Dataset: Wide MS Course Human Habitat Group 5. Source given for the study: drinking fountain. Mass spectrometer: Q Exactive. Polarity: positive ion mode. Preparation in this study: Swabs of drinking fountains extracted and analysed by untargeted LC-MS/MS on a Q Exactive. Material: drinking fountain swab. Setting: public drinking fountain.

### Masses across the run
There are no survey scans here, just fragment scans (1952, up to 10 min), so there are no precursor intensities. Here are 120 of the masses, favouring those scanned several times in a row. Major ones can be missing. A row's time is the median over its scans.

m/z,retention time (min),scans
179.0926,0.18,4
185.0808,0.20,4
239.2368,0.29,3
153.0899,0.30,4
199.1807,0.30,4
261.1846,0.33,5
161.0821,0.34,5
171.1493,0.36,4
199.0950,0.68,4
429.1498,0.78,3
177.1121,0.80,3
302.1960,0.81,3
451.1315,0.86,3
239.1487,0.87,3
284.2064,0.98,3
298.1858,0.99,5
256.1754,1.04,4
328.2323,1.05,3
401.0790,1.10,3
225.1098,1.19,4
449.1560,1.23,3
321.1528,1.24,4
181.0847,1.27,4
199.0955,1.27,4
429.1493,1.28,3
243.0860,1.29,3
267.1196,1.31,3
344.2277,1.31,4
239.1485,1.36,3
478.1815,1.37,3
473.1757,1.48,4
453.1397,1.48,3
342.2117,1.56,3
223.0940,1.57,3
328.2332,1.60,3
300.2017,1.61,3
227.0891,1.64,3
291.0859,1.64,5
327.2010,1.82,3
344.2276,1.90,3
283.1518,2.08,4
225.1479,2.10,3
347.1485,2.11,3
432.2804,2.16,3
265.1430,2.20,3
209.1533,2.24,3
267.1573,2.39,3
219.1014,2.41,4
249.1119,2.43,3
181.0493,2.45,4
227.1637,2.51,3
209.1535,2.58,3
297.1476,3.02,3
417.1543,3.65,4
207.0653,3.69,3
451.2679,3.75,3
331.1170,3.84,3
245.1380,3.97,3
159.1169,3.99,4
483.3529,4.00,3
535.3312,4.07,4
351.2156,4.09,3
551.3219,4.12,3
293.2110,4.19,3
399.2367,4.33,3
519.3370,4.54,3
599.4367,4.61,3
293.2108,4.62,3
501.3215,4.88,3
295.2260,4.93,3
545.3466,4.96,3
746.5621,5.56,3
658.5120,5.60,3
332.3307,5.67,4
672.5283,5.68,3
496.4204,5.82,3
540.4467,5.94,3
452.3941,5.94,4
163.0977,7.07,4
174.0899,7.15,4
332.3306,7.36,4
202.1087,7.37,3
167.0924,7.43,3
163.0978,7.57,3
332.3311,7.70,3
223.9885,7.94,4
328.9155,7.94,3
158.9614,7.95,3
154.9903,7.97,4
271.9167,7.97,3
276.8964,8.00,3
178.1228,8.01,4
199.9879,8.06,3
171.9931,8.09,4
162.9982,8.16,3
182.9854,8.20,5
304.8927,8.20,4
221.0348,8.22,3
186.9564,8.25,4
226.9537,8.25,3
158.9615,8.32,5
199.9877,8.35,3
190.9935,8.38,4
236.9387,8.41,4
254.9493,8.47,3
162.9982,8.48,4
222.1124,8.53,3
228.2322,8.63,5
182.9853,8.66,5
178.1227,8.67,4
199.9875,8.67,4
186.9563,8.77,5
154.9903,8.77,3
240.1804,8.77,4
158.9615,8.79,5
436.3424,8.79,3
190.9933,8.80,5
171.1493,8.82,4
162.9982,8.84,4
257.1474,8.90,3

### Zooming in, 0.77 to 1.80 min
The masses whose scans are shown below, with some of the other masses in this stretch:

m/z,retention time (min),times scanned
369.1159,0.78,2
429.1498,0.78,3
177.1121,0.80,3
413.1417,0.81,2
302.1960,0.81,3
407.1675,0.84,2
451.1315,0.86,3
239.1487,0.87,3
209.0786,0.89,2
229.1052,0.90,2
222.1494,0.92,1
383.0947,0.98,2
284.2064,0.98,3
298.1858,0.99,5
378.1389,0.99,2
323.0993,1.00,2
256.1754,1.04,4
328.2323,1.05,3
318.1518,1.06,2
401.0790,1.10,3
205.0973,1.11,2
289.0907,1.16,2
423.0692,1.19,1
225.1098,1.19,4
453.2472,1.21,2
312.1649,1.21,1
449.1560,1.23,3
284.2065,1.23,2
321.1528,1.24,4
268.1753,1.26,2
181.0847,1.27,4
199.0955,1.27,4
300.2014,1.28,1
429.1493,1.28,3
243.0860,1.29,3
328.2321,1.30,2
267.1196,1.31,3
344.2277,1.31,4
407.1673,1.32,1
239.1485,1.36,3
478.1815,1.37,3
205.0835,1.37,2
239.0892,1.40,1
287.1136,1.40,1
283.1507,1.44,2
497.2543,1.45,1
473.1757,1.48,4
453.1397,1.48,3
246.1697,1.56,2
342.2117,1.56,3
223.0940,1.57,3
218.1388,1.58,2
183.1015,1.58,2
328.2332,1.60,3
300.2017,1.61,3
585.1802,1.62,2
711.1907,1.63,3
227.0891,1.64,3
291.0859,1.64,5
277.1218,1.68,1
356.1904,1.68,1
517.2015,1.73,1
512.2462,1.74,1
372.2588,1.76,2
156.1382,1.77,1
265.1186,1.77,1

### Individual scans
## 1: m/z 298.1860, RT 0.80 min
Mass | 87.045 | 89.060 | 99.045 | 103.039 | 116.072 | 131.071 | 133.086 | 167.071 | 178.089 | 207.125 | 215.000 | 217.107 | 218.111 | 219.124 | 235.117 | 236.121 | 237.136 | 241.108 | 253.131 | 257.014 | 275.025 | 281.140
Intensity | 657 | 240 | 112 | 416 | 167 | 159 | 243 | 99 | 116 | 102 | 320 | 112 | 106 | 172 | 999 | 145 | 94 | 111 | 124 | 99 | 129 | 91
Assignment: Ion formula probably C12H28NO7+.
Peaks: 235.117 C10H19O6+; 219.124 C10H19O5+; 217.107 C10H17O5+; 207.125 C12H17NO2+•; 131.071 C6H11O3+; 103.039 C4H7O3+; 89.060 C4H9O2+; 87.045 C4H7O2+

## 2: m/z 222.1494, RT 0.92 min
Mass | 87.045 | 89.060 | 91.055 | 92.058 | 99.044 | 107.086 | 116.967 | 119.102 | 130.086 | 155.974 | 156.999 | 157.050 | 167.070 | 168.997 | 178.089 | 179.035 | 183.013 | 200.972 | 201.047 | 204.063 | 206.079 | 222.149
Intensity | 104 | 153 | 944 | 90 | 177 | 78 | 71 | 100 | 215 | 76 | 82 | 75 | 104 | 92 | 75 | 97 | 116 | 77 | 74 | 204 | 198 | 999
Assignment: Ion formula probably C13H20NO2+.
Peaks: 222.149 C13H20NO2+ precursor; 130.086 C6H12NO2+ (C7H8 lost); 107.086 C8H11+; 99.044 C5H7O2+; 91.055 C7H7+

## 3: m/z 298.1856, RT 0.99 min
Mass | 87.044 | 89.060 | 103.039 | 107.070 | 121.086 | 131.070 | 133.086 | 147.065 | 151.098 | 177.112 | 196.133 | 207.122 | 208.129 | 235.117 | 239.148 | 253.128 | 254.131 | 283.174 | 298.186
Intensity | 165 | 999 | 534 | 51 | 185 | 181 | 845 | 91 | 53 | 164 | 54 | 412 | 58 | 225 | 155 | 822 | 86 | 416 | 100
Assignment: Likely formula C12H24O7 ([M+NH4]+, ion C12H28NO7+). Likely class: Carboxylic acids and derivatives.
Peaks: 298.186 C12H28NO7+ precursor; 253.128 C10H21O7+ (C2H7N lost); 239.148 C10H23O6+ (C2H5NO lost); 235.117 C10H19O6+; 207.122 C9H19O5+ (C3H9NO2 lost); 196.133 C11H18NO2+; 147.065 C6H11O4+; 131.070 C6H11O3+; 121.086 C5H13O3+; 107.070 C4H11O3+; 103.039 C4H7O3+; 89.060 C4H9O2+; 87.044 C4H7O2+
Possible structures for C12H24O7 [M+NH4]+ (probability): CCOC(=O)COCCOCCOCCOCCO (0.48); something else (0.52)

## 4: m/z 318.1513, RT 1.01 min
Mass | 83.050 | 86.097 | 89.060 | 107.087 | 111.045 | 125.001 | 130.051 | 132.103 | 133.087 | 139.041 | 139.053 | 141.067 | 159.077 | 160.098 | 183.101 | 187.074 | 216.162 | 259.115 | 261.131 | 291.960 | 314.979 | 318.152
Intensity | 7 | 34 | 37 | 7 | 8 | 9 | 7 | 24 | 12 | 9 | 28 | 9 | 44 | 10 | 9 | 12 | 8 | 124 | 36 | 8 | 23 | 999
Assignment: By mass alone: 89.060 C4H9O2+, 86.097 C5H12N+.

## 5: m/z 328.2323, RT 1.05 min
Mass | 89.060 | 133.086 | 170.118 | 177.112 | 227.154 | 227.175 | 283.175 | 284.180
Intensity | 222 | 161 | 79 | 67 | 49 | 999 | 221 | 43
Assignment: Ion formula probably C14H34NO7+. This scan alone may not settle the call. Some main peaks are unassigned, so the spectrum may be mixed.

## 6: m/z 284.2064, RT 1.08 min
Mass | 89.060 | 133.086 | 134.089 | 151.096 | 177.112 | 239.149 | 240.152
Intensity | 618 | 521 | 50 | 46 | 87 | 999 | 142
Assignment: [M+NH4]+ of C12H26O6; best candidate, uncertain: 3,6,9,12,15-Pentaoxaheptadecan-1-ol, CCOCCOCCOCCOCCOCCO. Likely class: Organooxygen compounds.
Peaks: 239.149 C10H23O6+ (C2H7N lost); 151.096 C6H15O4+; 89.060 C4H9O2+
Possible structures for C12H26O6 [M+NH4]+ (probability): 3,6,9,12,15-Pentaoxaheptadecan-1-ol, CCOCCOCCOCCOCCOCCO (0.55); something else (0.45)

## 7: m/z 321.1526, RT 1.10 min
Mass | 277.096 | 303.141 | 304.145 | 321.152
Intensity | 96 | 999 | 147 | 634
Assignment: Formula candidates: C18H25O3S+ 0.19.

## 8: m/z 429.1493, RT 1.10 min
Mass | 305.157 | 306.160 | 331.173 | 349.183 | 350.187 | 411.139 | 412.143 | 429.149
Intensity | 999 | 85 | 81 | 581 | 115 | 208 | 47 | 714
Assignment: Ion formula probably C14H31NaO11P+. This ion alone may not settle the call.
Peaks: 429.149 C14H31NaO11P+ precursor; 411.139 C14H29NaO10P+ (H2O lost); 349.183 C14H30NaO8+ (HPO3 lost); 331.173 C14H28NaO7+ (H3PO4 lost); 305.157 C12H26NaO7+

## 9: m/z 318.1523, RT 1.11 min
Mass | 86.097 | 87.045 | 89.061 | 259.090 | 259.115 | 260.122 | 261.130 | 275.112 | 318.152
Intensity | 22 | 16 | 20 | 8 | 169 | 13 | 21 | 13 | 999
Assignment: By mass alone: 86.097 C5H12N+. Formula candidates: C18H24NO2S+ 0.31.

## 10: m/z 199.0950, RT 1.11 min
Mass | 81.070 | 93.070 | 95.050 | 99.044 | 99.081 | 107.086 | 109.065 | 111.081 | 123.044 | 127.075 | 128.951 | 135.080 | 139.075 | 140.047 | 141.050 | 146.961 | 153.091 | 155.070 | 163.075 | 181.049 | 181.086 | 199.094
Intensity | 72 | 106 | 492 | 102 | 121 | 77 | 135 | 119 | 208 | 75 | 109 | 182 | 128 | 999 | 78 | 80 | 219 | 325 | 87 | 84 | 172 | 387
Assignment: Neutral losses: H2O to 181.086, CH2O2 to 153.091. By mass alone: 155.070 C8H11O3+, 135.080 C9H11O+, 127.075 C7H11O2+, 123.044 C7H7O2+, 111.081 C7H11O+, 109.065 C7H9O+, 107.086 C8H11+, 99.081 C6H11O+, 99.044 C5H7O2+, 95.050 C6H7O+, 93.070 C7H9+, 81.070 C6H9+.

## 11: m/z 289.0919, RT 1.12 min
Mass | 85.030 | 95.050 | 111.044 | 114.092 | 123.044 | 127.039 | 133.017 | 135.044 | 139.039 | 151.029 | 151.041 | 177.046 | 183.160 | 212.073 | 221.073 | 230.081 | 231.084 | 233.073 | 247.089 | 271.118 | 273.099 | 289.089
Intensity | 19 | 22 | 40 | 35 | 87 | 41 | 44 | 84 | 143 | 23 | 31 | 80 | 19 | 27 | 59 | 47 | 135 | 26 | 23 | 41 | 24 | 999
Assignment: Neutral losses: C6H10O5 to 127.039. By mass alone: 139.039 C7H7O3+, 127.039 C6H7O3+, 123.044 C7H7O2+, 114.092 C6H12NO+, 111.044 C6H7O2+.

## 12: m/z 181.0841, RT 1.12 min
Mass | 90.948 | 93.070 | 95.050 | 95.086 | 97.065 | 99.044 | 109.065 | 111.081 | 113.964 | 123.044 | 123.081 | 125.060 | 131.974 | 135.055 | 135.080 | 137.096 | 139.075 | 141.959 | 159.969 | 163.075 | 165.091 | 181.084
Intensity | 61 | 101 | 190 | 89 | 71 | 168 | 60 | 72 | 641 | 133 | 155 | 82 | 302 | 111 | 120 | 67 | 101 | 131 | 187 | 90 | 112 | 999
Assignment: Ion formula probably C8H14NaO3+. This ion alone may not settle the call.

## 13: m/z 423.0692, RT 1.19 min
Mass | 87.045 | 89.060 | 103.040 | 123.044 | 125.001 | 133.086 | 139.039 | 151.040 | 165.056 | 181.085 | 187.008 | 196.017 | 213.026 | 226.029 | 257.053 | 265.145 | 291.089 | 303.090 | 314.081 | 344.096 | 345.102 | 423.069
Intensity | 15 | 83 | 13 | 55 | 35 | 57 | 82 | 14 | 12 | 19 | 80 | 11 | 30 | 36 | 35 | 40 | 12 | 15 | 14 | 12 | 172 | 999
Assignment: By mass alone: 139.039 C7H7O3+, 123.044 C7H7O2+, 89.060 C4H9O2+.

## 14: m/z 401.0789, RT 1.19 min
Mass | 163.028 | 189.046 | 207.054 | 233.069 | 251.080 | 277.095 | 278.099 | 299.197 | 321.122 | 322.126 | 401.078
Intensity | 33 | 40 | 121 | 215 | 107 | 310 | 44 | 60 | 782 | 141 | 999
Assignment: Neutral losses: SO3 to 321.122.

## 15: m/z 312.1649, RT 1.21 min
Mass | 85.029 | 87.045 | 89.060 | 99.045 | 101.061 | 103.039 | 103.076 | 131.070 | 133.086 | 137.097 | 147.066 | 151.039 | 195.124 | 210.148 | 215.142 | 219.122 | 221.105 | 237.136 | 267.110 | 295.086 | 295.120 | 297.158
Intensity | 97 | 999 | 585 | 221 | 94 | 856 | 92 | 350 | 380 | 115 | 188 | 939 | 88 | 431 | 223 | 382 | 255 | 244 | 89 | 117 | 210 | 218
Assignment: By mass alone: 131.070 C6H11O3+, 103.039 C4H7O3+, 89.060 C4H9O2+, 87.045 C4H7O2+.

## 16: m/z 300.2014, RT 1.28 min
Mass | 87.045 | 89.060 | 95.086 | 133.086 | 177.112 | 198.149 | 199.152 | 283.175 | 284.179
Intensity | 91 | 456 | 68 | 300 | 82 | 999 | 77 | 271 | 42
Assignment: Ion formula C12H30NO7+; adduct and structure open.
Peaks: 283.175 C12H27O7+ (NH3 lost); 198.149 C11H20NO2+; 95.086 C7H11+; 89.060 C4H9O2+; 87.045 C4H7O2+

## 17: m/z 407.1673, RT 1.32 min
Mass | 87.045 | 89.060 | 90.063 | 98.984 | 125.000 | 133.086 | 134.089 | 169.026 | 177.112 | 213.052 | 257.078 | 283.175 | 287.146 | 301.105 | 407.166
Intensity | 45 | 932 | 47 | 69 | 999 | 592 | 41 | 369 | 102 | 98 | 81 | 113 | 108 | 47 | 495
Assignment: Likely formula C14H31O11P ([M+H]+, ion C14H32O11P+). Likely class: Organic phosphoric acids and derivatives.
Peaks: 407.166 C14H32O11P+ precursor; 301.105 C10H22O8P+; 283.175 C12H27O7+; 257.078 C8H18O7P+; 213.052 C6H14O6P+; 169.026 C4H10O5P+; 125.000 C2H6O4P+; 98.984 H4O4P+; 89.060 C4H9O2+; 87.045 C4H7O2+
Possible structures for C14H31O11P [M+H]+ (probability): O=P(O)(O)OCCOCCOCCOCCOCCOCCOCCO (in silico) (0.20); something else (0.80)

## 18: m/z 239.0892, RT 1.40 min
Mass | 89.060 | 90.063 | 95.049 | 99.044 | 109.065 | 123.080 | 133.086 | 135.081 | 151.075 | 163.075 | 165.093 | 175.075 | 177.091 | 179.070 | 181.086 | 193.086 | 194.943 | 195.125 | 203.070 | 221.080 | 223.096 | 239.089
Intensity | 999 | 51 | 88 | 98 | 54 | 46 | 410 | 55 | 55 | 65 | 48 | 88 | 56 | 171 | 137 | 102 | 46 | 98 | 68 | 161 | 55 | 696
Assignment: Likely formula C10H16O5 ([M+Na]+, ion C10H16NaO5+).
Peaks: 239.089 C10H16NaO5+ precursor; 181.086 C10H13O3+; 179.070 C10H11O3+; 163.075 C10H11O2+; 151.075 C9H11O2+; 135.081 C9H11O+; 123.080 C8H11O+; 109.065 C7H9O+; 99.044 C5H7O2+; 95.049 C6H7O+; 89.060 C4H9O2+

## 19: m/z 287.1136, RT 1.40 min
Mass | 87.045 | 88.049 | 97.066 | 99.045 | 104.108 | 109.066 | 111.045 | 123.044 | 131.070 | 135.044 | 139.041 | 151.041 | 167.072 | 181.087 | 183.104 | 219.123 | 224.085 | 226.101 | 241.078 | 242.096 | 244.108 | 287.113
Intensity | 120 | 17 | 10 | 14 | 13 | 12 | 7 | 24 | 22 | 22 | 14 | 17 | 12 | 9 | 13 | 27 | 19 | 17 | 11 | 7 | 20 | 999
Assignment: Ion formula probably C13H19O7+.
Peaks: 287.113 C13H19O7+ precursor; 181.087 C10H13O3+; 135.044 C8H7O2+; 131.070 C6H11O3+; 123.044 C7H7O2+; 111.045 C6H7O2+; 87.045 C4H7O2+

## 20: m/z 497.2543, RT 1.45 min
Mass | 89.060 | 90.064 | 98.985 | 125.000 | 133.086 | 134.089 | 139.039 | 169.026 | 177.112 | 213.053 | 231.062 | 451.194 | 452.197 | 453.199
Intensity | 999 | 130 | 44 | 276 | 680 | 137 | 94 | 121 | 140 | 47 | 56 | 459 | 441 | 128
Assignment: Neutral losses: C2H7N to 452.197. By mass alone: 139.039 C7H7O3+, 89.060 C4H9O2+.

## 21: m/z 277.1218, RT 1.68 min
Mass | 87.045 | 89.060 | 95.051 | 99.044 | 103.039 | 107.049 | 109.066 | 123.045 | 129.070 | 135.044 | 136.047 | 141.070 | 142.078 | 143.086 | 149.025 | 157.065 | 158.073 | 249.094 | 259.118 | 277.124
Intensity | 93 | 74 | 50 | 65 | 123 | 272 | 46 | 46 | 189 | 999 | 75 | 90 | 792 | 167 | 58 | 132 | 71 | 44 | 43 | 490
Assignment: Ion formula C19H17O2+; adduct and structure open.
Peaks: 277.124 C19H17O2+ precursor; 157.065 C11H9O+; 143.086 C11H11+; 142.078 C11H10+•; 141.070 C11H9+; 135.044 C8H7O2+; 129.070 C10H9+; 107.049 C7H7O+; 99.044 C5H7O2+; 87.045 C4H7O2+

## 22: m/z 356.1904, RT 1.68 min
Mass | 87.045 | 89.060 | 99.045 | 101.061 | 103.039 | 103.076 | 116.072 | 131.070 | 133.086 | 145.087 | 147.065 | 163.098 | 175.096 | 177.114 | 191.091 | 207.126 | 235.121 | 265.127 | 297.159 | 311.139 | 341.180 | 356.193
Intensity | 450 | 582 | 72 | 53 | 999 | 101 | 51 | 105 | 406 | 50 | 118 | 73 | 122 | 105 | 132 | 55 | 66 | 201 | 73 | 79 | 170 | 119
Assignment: Likely formula C14H26O9 ([M+NH4]+, ion C14H30NO9+).
Peaks: 356.193 C14H30NO9+ precursor; 265.127 C11H21O7+ (C3H9NO2 lost); 191.091 C8H15O5+; 175.096 C8H15O4+; 147.065 C6H11O4+; 131.070 C6H11O3+; 103.076 C5H11O2+; 103.039 C4H7O3+; 89.060 C4H9O2+; 87.045 C4H7O2+
Possible structures for C14H26O9 [M+NH4]+ (probability): CCOC(=O)COCCOCCOCCOCCOCC(=O)O (0.12); COC(=O)CCOCCOCCOCCOCCOCC(=O)O (0.06); something else (0.82)

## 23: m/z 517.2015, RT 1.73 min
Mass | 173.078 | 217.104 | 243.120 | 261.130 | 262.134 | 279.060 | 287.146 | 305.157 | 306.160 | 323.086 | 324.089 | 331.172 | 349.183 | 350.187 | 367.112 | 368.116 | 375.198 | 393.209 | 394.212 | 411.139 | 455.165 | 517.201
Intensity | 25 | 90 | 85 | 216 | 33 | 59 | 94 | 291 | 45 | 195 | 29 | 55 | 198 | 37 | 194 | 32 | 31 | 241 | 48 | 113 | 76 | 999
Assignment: Likely formula C18H39O13P ([M+Na]+, ion C18H39NaO13P+). Likely class: Organic phosphoric acids and derivatives.
Peaks: 517.201 C18H39NaO13P+ precursor; 455.165 C16H33NaO11P+ (C2H6O2 lost); 411.139 C14H29NaO10P+; 393.209 C16H34NaO9+; 375.198 C16H32NaO8+; 367.112 C12H25NaO9P+; 349.183 C14H30NaO8+; 331.172 C14H28NaO7+; 323.086 C10H21NaO8P+; 305.157 C12H26NaO7+; 287.146 C12H24NaO6+; 279.060 C8H17NaO7P+; 261.130 C10H22NaO6+; 243.120 C10H20NaO5+; 217.104 C8H18NaO5+; 173.078 C6H14NaO4+
Possible structures for C18H39O13P [M+Na]+ (probability): O=P(O)(O)OCCOCCOCCOCCOCCOCCOCCOCCOCCO (in silico) (0.14); something else (0.86)

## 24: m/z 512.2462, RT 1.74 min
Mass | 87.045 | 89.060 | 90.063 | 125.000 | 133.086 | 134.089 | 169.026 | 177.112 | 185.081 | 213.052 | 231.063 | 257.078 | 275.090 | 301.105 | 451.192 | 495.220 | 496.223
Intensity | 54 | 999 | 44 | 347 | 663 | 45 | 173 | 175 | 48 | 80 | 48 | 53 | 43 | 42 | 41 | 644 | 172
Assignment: Elutes with scan 23, and together they fit one molecule, C18H39O13P, as [M+Na]+ there and [M+NH4]+ here. So this ion is probably C18H43NO13P+.
Peaks: 495.220 C18H40O13P+ (NH3 lost); 275.090 C8H20O8P+; 257.078 C8H18O7P+; 231.063 C6H16O7P+; 213.052 C6H14O6P+; 185.081 C9H13O4+; 169.026 C4H10O5P+; 125.000 C2H6O4P+; 89.060 C4H9O2+; 87.045 C4H7O2+
Possible structures for C18H39O13P [M+NH4]+ (probability): O=P(O)(O)OCCOCCOCCOCCOCCOCCOCCOCCOCCO (in silico) (0.22); something else (0.78)

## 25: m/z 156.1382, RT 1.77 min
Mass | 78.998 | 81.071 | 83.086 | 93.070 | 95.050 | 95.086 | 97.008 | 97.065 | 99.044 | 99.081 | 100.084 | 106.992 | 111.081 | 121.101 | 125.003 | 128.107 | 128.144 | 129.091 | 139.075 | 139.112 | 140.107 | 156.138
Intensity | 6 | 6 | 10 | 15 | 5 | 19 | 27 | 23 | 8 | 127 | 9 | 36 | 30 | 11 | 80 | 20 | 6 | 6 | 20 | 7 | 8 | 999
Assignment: Ion formula C9H18NO+; adduct and structure open.
Peaks: 156.138 C9H18NO+ precursor; 140.107 C8H14NO+ (CH4 lost); 139.112 C9H15O+ (NH3 lost); 128.144 C8H18N+ (CO lost); 128.107 C7H14NO+ (C2H4 lost); 121.101 C9H13+ (H2O + NH3 lost); 111.081 C7H11O+ (C2H7N lost); 99.081 C6H11O+ (C3H7N lost); 97.065 C6H9O+ (C3H9N lost); 95.086 C7H11+ (C2H7NO lost); 93.070 C7H9+; 83.086 C6H11+ (C3H7NO lost); 81.071 C6H9+ (C3H9NO lost)

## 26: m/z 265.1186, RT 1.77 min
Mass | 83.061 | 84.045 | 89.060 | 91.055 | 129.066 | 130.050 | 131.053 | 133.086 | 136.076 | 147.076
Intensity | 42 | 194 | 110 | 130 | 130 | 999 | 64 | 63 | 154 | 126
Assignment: Putatively Phenylacetylglutamine (C13H16N2O4, [M+H]+): NC(=O)CCC(NC(=O)Cc1ccccc1)C(=O)O. Compound class: Carboxylic acids and derivatives.
Peaks: 147.076 C5H11N2O3+ (piece *NC(CCC(N)=O)C(=O)O); 136.076 C8H10NO+ (piece *NC(=O)Cc1ccccc1); 130.050 C5H8NO3+ (piece *C(CCC(N)=O)C(=O)O); 129.066 C5H9N2O2+; 91.055 C7H7+ benzyl/tropylium; 84.045 C4H6NO+; 83.061 C4H7N2+

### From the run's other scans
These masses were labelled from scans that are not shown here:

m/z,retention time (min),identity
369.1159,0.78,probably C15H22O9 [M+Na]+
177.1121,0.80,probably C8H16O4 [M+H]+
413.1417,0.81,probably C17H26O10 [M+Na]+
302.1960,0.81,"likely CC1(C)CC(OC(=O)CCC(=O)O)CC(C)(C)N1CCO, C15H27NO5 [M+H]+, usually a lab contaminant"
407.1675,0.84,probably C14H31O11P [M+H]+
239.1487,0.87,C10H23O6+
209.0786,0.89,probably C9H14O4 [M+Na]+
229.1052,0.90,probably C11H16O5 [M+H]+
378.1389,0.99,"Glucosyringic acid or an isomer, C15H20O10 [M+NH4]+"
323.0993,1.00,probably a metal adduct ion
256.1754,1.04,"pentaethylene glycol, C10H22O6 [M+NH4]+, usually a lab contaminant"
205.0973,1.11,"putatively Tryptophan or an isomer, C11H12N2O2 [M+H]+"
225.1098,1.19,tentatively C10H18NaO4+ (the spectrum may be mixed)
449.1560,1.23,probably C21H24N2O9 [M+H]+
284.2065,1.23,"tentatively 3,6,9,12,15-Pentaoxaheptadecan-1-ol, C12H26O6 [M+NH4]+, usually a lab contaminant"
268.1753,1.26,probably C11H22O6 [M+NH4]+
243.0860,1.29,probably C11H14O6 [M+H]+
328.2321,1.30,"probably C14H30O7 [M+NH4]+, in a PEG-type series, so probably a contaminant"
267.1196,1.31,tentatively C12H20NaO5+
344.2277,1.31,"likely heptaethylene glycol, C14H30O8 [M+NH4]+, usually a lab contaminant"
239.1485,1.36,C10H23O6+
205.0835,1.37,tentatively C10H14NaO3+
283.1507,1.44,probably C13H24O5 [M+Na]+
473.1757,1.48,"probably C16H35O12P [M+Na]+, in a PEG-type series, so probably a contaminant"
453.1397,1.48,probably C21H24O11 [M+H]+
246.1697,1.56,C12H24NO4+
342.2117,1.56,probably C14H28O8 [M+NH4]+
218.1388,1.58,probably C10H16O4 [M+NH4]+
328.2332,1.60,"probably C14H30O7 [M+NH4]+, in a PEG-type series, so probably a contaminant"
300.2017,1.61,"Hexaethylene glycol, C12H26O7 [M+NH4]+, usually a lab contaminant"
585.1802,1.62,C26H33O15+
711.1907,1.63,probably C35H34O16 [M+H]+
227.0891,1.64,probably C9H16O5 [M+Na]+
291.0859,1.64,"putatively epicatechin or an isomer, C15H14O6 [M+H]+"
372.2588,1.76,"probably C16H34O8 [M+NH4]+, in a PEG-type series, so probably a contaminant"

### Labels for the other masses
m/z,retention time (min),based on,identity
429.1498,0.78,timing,probably [M+Na]+ of the molecule that gives 407.1675 (C14H31O11P)
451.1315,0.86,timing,probably [M+2Na-H]+ of the molecule that gives 407.1675 (C14H31O11P)
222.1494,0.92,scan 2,tentatively C13H20NO2+
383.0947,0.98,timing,probably [M+Na]+ of the molecule that gives 378.1389 (Glucosyringic acid or an isomer)
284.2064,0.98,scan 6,"tentatively 3,6,9,12,15-Pentaoxaheptadecan-1-ol, C12H26O6 [M+NH4]+, usually a lab contaminant"
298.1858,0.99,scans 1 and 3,probably C12H24O7 [M+NH4]+
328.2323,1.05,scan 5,"tentatively C14H34NO7+ (the spectrum may be mixed), in a PEG-type series, so probably a contaminant"
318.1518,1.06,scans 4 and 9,unknown
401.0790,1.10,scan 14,unknown
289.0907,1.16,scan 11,unknown
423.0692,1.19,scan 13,unknown
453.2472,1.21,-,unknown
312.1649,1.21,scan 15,unknown
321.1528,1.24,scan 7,unknown
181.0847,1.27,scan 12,tentatively C8H14NaO3+
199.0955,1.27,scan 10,unknown
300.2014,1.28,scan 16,"C12H30NO7+, in a PEG-type series, so probably a contaminant"
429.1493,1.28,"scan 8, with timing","probably [M+Na]+ of the molecule that gives 407.1673 (C14H31O11P), in a PEG-type series, so probably a contaminant"
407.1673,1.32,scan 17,"probably C14H31O11P [M+H]+, in a PEG-type series, so probably a contaminant"
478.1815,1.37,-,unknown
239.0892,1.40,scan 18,probably C10H16O5 [M+Na]+
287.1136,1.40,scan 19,tentatively C13H19O7+
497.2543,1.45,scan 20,unknown
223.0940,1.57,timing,probably [M+Na]+ of the molecule that gives 218.1388 (C10H16O4)
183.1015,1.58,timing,probably [M+H-H2O]+ of the molecule that gives 218.1388 (C10H16O4)
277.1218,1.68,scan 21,C19H17O2+
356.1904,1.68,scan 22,probably C14H26O9 [M+NH4]+
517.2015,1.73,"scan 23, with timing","probably [M+Na]+ of the molecule that gives 512.2462 (C18H39O13P), in a PEG-type series, so probably a contaminant"
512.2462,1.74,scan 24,"probably C18H39O13P [M+NH4]+, in a PEG-type series, so probably a contaminant"
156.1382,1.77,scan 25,C9H18NO+
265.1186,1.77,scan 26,"putatively Phenylacetylglutamine, C13H16N2O4 [M+H]+"

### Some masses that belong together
- At 0.84 min, 3 masses probably come from one molecule, C14H31O11P: 407.1675 [M+H]+, 429.1498 [M+Na]+ and 451.1315 [M+2Na-H]+.
- At 0.99 min, 2 masses probably come from one molecule, Glucosyringic acid or an isomer (C15H20O10): 378.1389 [M+NH4]+ and 383.0947 [M+Na]+.
- At 1.32 min, 2 masses probably come from one molecule, C14H31O11P, in a PEG-type series, so probably a contaminant: 407.1673 [M+H]+ and 429.1493 [M+Na]+.
- At 1.58 min, 3 masses probably come from one molecule, C10H16O4: 218.1388 [M+NH4]+, 223.0940 [M+Na]+ and 183.1015 [M+H-H2O]+.
- At 1.74 min, 2 masses probably come from one molecule, C18H39O13P, in a PEG-type series, so probably a contaminant: 512.2462 [M+NH4]+ and 517.2015 [M+Na]+.